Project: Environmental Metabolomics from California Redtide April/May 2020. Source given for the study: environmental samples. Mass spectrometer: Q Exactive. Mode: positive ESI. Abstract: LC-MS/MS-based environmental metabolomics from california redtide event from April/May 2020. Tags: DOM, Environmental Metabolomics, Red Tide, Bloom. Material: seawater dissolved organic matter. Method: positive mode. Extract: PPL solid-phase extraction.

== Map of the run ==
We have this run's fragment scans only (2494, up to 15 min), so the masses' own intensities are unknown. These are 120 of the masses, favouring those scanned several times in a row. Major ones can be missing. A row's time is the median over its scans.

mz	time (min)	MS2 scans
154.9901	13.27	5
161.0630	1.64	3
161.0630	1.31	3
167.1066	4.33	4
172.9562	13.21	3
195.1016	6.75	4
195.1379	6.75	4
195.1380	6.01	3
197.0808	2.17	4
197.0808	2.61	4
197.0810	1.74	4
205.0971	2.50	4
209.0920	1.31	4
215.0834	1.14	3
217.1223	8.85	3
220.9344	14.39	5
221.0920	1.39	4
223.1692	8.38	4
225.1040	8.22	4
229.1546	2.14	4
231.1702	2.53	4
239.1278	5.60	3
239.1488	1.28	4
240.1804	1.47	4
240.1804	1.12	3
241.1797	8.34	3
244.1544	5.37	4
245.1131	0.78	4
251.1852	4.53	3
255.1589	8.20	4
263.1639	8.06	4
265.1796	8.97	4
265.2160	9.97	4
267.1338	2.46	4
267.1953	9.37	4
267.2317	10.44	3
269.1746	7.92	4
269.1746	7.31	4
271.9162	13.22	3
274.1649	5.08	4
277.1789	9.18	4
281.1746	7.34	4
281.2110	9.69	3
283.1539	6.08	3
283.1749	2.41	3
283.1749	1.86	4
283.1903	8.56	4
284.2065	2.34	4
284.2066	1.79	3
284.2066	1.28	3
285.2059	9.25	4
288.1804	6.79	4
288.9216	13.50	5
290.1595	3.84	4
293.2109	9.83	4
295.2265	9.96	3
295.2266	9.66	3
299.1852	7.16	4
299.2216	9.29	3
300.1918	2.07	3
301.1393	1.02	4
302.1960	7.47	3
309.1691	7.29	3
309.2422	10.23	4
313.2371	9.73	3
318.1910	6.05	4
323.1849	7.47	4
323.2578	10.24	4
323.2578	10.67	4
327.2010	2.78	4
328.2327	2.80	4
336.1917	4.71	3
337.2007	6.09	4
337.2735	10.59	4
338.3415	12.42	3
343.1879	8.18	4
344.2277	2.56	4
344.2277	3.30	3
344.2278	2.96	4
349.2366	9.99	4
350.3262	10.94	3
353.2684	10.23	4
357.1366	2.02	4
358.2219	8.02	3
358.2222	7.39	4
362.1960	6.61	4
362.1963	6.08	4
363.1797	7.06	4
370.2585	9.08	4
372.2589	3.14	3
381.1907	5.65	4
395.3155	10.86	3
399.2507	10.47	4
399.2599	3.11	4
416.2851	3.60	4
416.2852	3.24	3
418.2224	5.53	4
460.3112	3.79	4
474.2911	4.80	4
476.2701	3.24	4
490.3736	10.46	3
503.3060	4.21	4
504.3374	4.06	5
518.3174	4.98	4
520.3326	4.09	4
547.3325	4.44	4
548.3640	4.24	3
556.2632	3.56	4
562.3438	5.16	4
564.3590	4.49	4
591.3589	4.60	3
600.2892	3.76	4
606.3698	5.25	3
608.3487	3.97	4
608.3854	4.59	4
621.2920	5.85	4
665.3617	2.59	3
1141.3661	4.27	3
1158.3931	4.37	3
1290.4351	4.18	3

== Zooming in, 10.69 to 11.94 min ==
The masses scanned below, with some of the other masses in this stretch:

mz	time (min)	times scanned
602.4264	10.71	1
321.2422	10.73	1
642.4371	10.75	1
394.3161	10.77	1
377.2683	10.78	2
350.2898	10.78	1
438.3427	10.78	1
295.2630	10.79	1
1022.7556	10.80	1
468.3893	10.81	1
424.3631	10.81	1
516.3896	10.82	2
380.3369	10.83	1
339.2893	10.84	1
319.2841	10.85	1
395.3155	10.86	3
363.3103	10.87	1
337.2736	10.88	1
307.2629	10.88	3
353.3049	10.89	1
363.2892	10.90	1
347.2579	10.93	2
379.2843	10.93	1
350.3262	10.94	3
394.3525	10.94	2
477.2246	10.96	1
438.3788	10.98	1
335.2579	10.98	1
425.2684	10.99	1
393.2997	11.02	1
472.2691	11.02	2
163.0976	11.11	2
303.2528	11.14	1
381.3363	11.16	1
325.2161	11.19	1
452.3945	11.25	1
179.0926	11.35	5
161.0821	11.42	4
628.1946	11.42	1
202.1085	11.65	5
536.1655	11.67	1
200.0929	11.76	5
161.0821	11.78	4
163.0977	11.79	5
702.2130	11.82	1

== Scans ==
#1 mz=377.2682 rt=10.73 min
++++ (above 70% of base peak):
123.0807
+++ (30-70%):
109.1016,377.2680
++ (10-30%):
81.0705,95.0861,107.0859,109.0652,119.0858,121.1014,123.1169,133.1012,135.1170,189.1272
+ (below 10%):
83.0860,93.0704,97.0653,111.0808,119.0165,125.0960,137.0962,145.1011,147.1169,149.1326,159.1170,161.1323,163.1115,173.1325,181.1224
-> Ion formula probably C23H37O4+. (p = 0.76).
Annotated peaks:
81.0705: C6H9+
83.0860: C6H11+
93.0704: C7H9+
95.0861: C7H11+
97.0653: C6H9O+
107.0859: C8H11+
109.0652: C7H9O+
109.1016: C8H13+
111.0808: C7H11O+
119.0858: C9H11+
123.1169: C9H15+
125.0960: C8H13O+
135.1170: C10H15+
145.1011: C11H13+
147.1169: C11H15+
149.1326: C11H17+
159.1170: C12H15+
161.1323: C12H17+
163.1115: C11H15O+
173.1325: C13H17+
181.1224: C11H17O2+ loss of C12H20O2
189.1272: C13H17O+ loss of C10H20O3
377.2680: C23H37O4+ (precursor)

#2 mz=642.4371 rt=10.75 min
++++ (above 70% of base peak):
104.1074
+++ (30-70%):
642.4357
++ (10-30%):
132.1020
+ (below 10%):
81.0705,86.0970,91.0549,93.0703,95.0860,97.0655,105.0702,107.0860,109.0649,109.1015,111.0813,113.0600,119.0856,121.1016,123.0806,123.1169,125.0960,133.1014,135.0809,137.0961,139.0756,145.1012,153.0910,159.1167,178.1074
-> Ion formula probably C38H60NO7+. (p = 0.70).
Possible structures for C38H59NO7 [M+H]+ (probability):
14% CCC=CCC=CCC=CCC=CCC=CCC=CCC=CCC=CCCC(=O)OCC(O)COC(OCC[N+](C)(C)C)C(=O)[O-] (in silico)
86% not listed
Annotated peaks:
86.0970: C5H12N+
95.0860: C7H11+
104.1074: C5H14NO+
109.1015: C8H13+
132.1020: C6H14NO2+
642.4357: C38H60NO7+ (precursor)

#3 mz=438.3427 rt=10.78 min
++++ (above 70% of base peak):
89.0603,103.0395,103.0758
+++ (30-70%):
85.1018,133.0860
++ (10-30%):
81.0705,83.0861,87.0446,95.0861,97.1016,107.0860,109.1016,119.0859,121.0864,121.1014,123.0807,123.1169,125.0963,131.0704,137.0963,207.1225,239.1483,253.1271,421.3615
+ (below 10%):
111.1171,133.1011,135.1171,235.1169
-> Likely formula C22H44O7 ([M+NH4]+, ion C22H48NO7+). (p = 0.88).
Annotated peaks:
81.0705: C6H9+
83.0861: C6H11+
85.1018: C6H13+
87.0446: C4H7O2+
89.0603: C4H9O2+
95.0861: C7H11+
97.1016: C7H13+
103.0395: C4H7O3+
103.0758: C5H11O2+
107.0860: C8H11+
109.1016: C8H13+
111.1171: C8H15+
119.0859: C9H11+
123.1169: C9H15+
125.0963: C8H13O+
131.0704: C6H11O3+
135.1171: C10H15+
207.1225: C9H19O5+

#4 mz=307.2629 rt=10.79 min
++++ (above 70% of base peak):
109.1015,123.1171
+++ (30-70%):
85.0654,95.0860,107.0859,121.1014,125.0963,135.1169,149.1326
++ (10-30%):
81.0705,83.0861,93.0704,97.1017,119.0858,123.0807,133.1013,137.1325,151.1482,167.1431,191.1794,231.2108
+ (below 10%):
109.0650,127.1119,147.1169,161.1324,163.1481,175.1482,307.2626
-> Composition C20H35O2+; not identified further. (p = 1.00).
Annotated peaks:
81.0705: C6H9+
83.0861: C6H11+
85.0654: C5H9O+
93.0704: C7H9+
95.0860: C7H11+
97.1017: C7H13+
107.0859: C8H11+
109.0650: C7H9O+ loss of C13H26O
109.1015: C8H13+ loss of C12H22O2
119.0858: C9H11+ loss of C11H24O2
123.1171: C9H15+ loss of C11H20O2
125.0963: C8H13O+ loss of C12H22O
127.1119: C8H15O+ loss of C12H20O
135.1169: C10H15+ loss of C10H20O2
137.1325: C10H17+ loss of C10H18O2
147.1169: C11H15+ loss of C9H20O2
149.1326: C11H17+ loss of C9H18O2
151.1482: C11H19+ loss of C9H16O2
161.1324: C12H17+ loss of C8H18O2
163.1481: C12H19+ loss of C8H16O2
167.1431: C11H19O+ loss of C9H16O
175.1482: C13H19+ loss of C7H16O2
191.1794: C14H23+ loss of C6H12O2
231.2108: C17H27+ loss of C3H8O2
307.2626: C20H35O2+ (precursor)

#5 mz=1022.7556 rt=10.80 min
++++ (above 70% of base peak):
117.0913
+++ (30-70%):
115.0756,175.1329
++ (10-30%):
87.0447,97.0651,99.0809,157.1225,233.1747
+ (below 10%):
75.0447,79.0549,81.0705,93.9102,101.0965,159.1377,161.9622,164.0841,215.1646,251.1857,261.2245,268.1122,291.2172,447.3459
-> [M+NH4]+ of C51H104O18; best candidate, uncertain: CC(O)COC(C)COC(C)COC(C)COC(C)COC(C)COC(C)COC(C)COC(C)COC(C)COC(C)COC(C)COC(C)COC(C)COC(C)COC(C)COC(C)CO. (p = 0.61).
Possible structures for C51H104O18 [M+NH4]+ (probability):
61% CC(O)COC(C)COC(C)COC(C)COC(C)COC(C)COC(C)COC(C)COC(C)COC(C)COC(C)COC(C)COC(C)COC(C)COC(C)COC(C)COC(C)CO
39% not listed
Annotated peaks:
81.0705: C6H9+
87.0447: C4H7O2+
97.0651: C6H9O+
99.0809: C6H11O+
101.0965: C6H13O+
115.0756: C6H11O2+
117.0913: C6H13O2+
157.1225: C9H17O2+
159.1377: C9H19O2+
175.1329: C9H19O3+
233.1747: C12H25O4+

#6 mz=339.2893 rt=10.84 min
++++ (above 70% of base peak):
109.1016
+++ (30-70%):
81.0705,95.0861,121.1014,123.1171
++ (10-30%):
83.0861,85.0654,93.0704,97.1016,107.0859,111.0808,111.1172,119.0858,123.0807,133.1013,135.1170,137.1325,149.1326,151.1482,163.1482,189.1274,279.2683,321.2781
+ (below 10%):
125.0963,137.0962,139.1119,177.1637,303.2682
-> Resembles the [M+H]+ spectrum of FA 20:2 (m/z 309.2788); the precursor differs by +CH2O. Formula C21H38O3, [M+H]+. The link is tentative.
Annotated peaks:
81.0705: C6H9+
83.0861: C6H11+
85.0654: C5H9O+
93.0704: C7H9+
95.0861: C7H11+
97.1016: C7H13+
107.0859: C8H11+
109.1016: C8H13+
111.0808: C7H11O+
111.1172: C8H15+
119.0858: C9H11+
123.1171: C9H15+
125.0963: C8H13O+
135.1170: C10H15+
137.1325: C10H17+
139.1119: C9H15O+
149.1326: C11H17+ loss of C10H22O3
151.1482: C11H19+ loss of C10H20O3
163.1482: C12H19+ loss of C9H20O3
177.1637: C13H21+ loss of C8H18O3
303.2682: C21H35O+ loss of 2 H2O

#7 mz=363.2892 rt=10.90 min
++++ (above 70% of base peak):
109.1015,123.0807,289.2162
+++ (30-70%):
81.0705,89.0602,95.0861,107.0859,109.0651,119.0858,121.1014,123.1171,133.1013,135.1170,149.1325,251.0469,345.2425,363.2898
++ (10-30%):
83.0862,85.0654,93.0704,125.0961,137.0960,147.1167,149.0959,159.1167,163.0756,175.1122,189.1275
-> Likely formula C23H38O3 ([M+H]+, ion C23H39O3+). (p = 0.85).
Annotated peaks:
81.0705: C6H9+
83.0862: C6H11+
85.0654: C5H9O+
93.0704: C7H9+
95.0861: C7H11+
107.0859: C8H11+
109.0651: C7H9O+
109.1015: C8H13+
119.0858: C9H11+
123.1171: C9H15+
125.0961: C8H13O+
135.1170: C10H15+
147.1167: C11H15+
149.0959: C10H13O+
149.1325: C11H17+
159.1167: C12H15+
163.0756: C10H11O2+
175.1122: C12H15O+ loss of C11H24O2
189.1275: C13H17O+ loss of C10H22O2
289.2162: C19H29O2+ loss of C4H10O
363.2898: C23H39O3+ (precursor)

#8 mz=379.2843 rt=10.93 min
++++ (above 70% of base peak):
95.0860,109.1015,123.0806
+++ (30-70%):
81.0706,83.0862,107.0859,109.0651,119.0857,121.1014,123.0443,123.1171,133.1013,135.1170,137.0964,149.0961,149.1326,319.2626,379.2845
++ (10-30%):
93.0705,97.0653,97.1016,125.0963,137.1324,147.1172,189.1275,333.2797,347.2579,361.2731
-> Composition C23H39O4+; not identified further. (p = 1.00).
Annotated peaks:
81.0706: C6H9+
83.0862: C6H11+
93.0705: C7H9+
95.0860: C7H11+
97.0653: C6H9O+
97.1016: C7H13+
107.0859: C8H11+
109.0651: C7H9O+
109.1015: C8H13+
119.0857: C9H11+
123.0443: C7H7O2+
123.1171: C9H15+
125.0963: C8H13O+
135.1170: C10H15+
137.1324: C10H17+
147.1172: C11H15+
149.0961: C10H13O+
149.1326: C11H17+
189.1275: C13H17O+ loss of C10H22O3
333.2797: C22H37O2+ loss of CH2O2
347.2579: C22H35O3+ loss of CH4O
379.2845: C23H39O4+ (precursor)

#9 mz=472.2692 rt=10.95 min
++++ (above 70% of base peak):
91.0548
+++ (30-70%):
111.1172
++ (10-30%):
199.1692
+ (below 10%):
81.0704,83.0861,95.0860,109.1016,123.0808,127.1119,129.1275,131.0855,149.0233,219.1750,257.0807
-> Composition C27H38NO6+; not identified further. (p = 1.00). Class: Benzene and substituted derivatives.
Annotated peaks:
91.0548: C7H7+
111.1172: C8H15+
199.1692: C12H23O2+

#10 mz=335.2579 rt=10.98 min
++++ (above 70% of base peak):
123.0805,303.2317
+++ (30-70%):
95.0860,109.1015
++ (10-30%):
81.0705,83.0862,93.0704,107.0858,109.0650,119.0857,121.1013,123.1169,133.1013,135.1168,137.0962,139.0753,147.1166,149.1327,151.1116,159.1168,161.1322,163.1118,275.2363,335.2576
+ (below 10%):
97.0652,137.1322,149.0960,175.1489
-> Likely formula C21H34O3 ([M+H]+, ion C21H35O3+). (p = 0.86).
Annotated peaks:
81.0705: C6H9+
83.0862: C6H11+
93.0704: C7H9+
95.0860: C7H11+
97.0652: C6H9O+
107.0858: C8H11+
109.0650: C7H9O+
109.1015: C8H13+
119.0857: C9H11+
123.1169: C9H15+
135.1168: C10H15+
137.1322: C10H17+ loss of C11H18O3
139.0753: C8H11O2+ loss of C13H24O
147.1166: C11H15+ loss of C10H20O3
149.0960: C10H13O+ loss of C11H22O2
149.1327: C11H17+ loss of C10H18O3
151.1116: C10H15O+ loss of C11H20O2
159.1168: C12H15+ loss of C9H20O3
161.1322: C12H17+ loss of C9H18O3
163.1118: C11H15O+ loss of C10H20O2
175.1489: C13H19+ loss of C8H16O3
303.2317: C20H31O2+ loss of CH4O
335.2576: C21H35O3+ (precursor)

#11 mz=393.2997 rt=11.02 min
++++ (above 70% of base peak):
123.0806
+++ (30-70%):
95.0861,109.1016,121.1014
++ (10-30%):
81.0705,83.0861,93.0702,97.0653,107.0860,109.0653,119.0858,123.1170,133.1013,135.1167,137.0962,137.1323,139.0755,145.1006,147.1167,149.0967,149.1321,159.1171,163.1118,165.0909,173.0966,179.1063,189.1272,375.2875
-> Composition C24H41O4+; not identified further. (p = 0.99).
Annotated peaks:
81.0705: C6H9+
83.0861: C6H11+
93.0702: C7H9+
95.0861: C7H11+
97.0653: C6H9O+
107.0860: C8H11+
109.0653: C7H9O+
109.1016: C8H13+
119.0858: C9H11+
123.1170: C9H15+
135.1167: C10H15+
137.1323: C10H17+
139.0755: C8H11O2+
145.1006: C11H13+
147.1167: C11H15+
149.0967: C10H13O+
149.1321: C11H17+
159.1171: C12H15+
163.1118: C11H15O+
165.0909: C10H13O2+
173.0966: C12H13O+
179.1063: C11H15O2+
189.1272: C13H17O+

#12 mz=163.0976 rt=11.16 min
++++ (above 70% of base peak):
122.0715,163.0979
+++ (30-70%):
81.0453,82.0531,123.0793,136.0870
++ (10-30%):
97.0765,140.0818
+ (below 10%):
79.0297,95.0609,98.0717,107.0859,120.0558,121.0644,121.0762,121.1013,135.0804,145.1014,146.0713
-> Composition C8H11N4+; not identified further. (p = 1.00).
Annotated peaks:
81.0453: C4H5N2+ loss of C4H6N2
95.0609: C5H7N2+ loss of C3H4N2
97.0765: C5H9N2+ loss of C3H2N2
122.0715: C6H8N3+ loss of C2H3N
136.0870: C7H10N3+ loss of HCN
163.0979: C8H11N4+ (precursor)

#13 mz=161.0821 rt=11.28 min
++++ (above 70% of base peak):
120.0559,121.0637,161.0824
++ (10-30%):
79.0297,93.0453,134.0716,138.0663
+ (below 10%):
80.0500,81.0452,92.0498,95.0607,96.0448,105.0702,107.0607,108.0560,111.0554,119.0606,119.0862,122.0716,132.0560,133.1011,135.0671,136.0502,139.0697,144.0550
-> Composition C8H9N4+; not identified further. (p = 1.00).
Annotated peaks:
79.0297: C4H3N2+ loss of C4H6N2
93.0453: C5H5N2+ loss of C3H4N2
107.0607: C6H7N2+ loss of C2H2N2
120.0559: C6H6N3+ loss of C2H3N
121.0637: C6H7N3+•
134.0716: C7H8N3+ loss of HCN
161.0824: C8H9N4+ (precursor)

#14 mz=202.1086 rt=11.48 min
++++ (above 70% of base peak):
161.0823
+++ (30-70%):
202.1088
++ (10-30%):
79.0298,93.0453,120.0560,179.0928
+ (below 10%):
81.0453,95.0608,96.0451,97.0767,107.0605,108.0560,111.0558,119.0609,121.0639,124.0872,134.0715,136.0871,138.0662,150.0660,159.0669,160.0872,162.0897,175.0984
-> Composition C10H12N5+; not identified further. (p = 0.99).
Annotated peaks:
79.0298: C4H3N2+ loss of C6H9N3
93.0453: C5H5N2+ loss of C5H7N3
120.0560: C6H6N3+ loss of C4H6N2
134.0715: C7H8N3+ loss of C3H4N2
161.0823: C8H9N4+ loss of C2H3N
175.0984: C9H11N4+ loss of HCN
202.1088: C10H12N5+ (precursor)

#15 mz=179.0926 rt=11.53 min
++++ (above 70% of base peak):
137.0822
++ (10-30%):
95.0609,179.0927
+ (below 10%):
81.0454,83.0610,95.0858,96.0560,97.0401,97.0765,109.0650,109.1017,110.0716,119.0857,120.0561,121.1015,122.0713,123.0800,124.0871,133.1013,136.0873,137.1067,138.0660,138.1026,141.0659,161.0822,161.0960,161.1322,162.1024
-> Composition C8H11N4O+; not identified further. (p = 1.00).
Annotated peaks:
81.0454: C4H5N2+ loss of C4H6N2O
95.0609: C5H7N2+ loss of C3H4N2O
96.0560: C4H6N3+ loss of C4H5NO
110.0716: C5H8N3+ loss of C3H3NO
120.0561: C6H6N3+ loss of C2H5NO
137.0822: C6H9N4+ loss of C2H2O
138.0660: C6H8N3O+ loss of C2H3N
161.0822: C8H9N4+ loss of H2O
179.0927: C8H11N4O+ (precursor)

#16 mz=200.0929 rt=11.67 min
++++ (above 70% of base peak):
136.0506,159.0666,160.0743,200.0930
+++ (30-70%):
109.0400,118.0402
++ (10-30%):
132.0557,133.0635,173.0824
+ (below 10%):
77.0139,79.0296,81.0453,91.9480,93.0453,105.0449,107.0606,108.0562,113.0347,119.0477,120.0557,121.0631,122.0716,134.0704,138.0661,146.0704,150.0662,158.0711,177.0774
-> Composition C10H10N5+; not identified further. (p = 0.93).
Annotated peaks:
81.0453: C4H5N2+ loss of C6H5N3
105.0449: C6H5N2+ loss of C4H5N3
118.0402: C6H4N3+ loss of C4H6N2
120.0557: C6H6N3+ loss of C4H4N2
122.0716: C6H8N3+ loss of C4H2N2
132.0557: C7H6N3+ loss of C3H4N2
133.0635: C7H7N3+•
159.0666: C8H7N4+ loss of C2H3N
160.0743: C8H8N4+•
173.0824: C9H9N4+ loss of HCN
200.0930: C10H10N5+ (precursor)

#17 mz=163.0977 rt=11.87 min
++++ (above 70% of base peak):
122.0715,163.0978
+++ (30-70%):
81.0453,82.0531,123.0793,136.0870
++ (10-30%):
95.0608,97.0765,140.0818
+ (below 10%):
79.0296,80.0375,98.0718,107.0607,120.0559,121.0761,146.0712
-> Composition C8H11N4+; not identified further. (p = 1.00).
Annotated peaks:
81.0453: C4H5N2+ loss of C4H6N2
95.0608: C5H7N2+ loss of C3H4N2
97.0765: C5H9N2+ loss of C3H2N2
122.0715: C6H8N3+ loss of C2H3N
136.0870: C7H10N3+ loss of HCN
163.0978: C8H11N4+ (precursor)

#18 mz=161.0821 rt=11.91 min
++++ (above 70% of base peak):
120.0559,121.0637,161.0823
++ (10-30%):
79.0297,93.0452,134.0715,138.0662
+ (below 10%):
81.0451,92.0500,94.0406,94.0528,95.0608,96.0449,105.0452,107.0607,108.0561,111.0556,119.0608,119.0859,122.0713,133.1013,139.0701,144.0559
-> Composition C8H9N4+; not identified further. (p = 1.00).
Annotated peaks:
79.0297: C4H3N2+ loss of C4H6N2
93.0452: C5H5N2+ loss of C3H4N2
95.0608: C5H7N2+ loss of C3H2N2
107.0607: C6H7N2+ loss of C2H2N2
120.0559: C6H6N3+ loss of C2H3N
121.0637: C6H7N3+•
134.0715: C7H8N3+ loss of HCN
161.0823: C8H9N4+ (precursor)

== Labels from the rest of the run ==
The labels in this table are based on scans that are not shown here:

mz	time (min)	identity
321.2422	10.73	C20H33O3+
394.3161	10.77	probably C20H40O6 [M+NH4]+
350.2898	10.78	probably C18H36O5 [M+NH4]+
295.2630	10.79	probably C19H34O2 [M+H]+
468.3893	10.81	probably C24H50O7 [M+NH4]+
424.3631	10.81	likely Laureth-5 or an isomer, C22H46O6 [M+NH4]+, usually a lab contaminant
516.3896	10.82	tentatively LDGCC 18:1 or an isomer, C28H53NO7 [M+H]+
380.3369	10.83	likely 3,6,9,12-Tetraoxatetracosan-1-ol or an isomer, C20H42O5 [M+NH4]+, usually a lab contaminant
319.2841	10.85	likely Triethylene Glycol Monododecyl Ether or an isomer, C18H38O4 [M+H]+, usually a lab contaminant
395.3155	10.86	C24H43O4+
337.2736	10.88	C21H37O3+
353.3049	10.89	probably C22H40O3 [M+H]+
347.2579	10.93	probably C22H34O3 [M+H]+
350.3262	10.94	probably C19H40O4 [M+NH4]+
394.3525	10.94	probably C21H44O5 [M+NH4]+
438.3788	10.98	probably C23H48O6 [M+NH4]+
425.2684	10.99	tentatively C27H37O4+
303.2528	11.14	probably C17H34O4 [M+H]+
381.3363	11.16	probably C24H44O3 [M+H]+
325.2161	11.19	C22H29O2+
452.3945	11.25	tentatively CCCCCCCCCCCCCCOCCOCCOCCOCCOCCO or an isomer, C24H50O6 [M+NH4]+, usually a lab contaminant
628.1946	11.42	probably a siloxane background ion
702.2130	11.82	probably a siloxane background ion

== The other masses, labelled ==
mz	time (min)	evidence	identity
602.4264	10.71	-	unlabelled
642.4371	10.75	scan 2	tentatively C38H60NO7+
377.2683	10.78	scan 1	tentatively C23H37O4+
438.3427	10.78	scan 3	probably C22H44O7 [M+NH4]+
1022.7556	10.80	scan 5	tentatively CC(O)COC(C)COC(C)COC(C)COC(C)COC(C)COC(C)COC(C)COC(C)COC(C)COC(C)COC(C)COC(C)COC(C)COC(C)COC(C)COC(C)CO, C51H104O18 [M+NH4]+, usually a lab contaminant
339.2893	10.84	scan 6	probably C21H38O3 [M+H]+
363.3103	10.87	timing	probably [M+H]+ of the molecule that gives 380.3369 (likely 3,6,9,12-Tetraoxatetracosan-1-ol or an isomer), usually a lab contaminant
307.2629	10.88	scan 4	C20H35O2+
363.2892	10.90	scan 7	probably C23H38O3 [M+H]+
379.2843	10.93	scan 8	C23H39O4+
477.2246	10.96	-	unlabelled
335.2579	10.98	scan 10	probably C21H34O3 [M+H]+
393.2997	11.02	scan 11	C24H41O4+
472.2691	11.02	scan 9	C27H38NO6+
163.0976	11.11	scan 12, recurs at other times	C8H11N4+ (perhaps background, or a peak's tail)
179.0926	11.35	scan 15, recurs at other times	C8H11N4O+ (perhaps background, or a peak's tail)
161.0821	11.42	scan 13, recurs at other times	C8H9N4+ (perhaps background, or a peak's tail)
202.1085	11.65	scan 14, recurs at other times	C10H12N5+ (perhaps background, or a peak's tail)
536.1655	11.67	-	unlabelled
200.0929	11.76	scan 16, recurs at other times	C10H10N5+ (perhaps background, or a peak's tail)
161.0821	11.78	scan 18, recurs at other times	C8H9N4+ (perhaps background, or a peak's tail)
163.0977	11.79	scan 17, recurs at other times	C8H11N4+ (perhaps background, or a peak's tail)

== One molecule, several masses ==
- At 10.83 min, 2 masses probably come from one molecule, likely 3,6,9,12-Tetraoxatetracosan-1-ol or an isomer (C20H42O5), usually a lab contaminant: 380.3369 [M+NH4]+ and 363.3103 [M+H]+.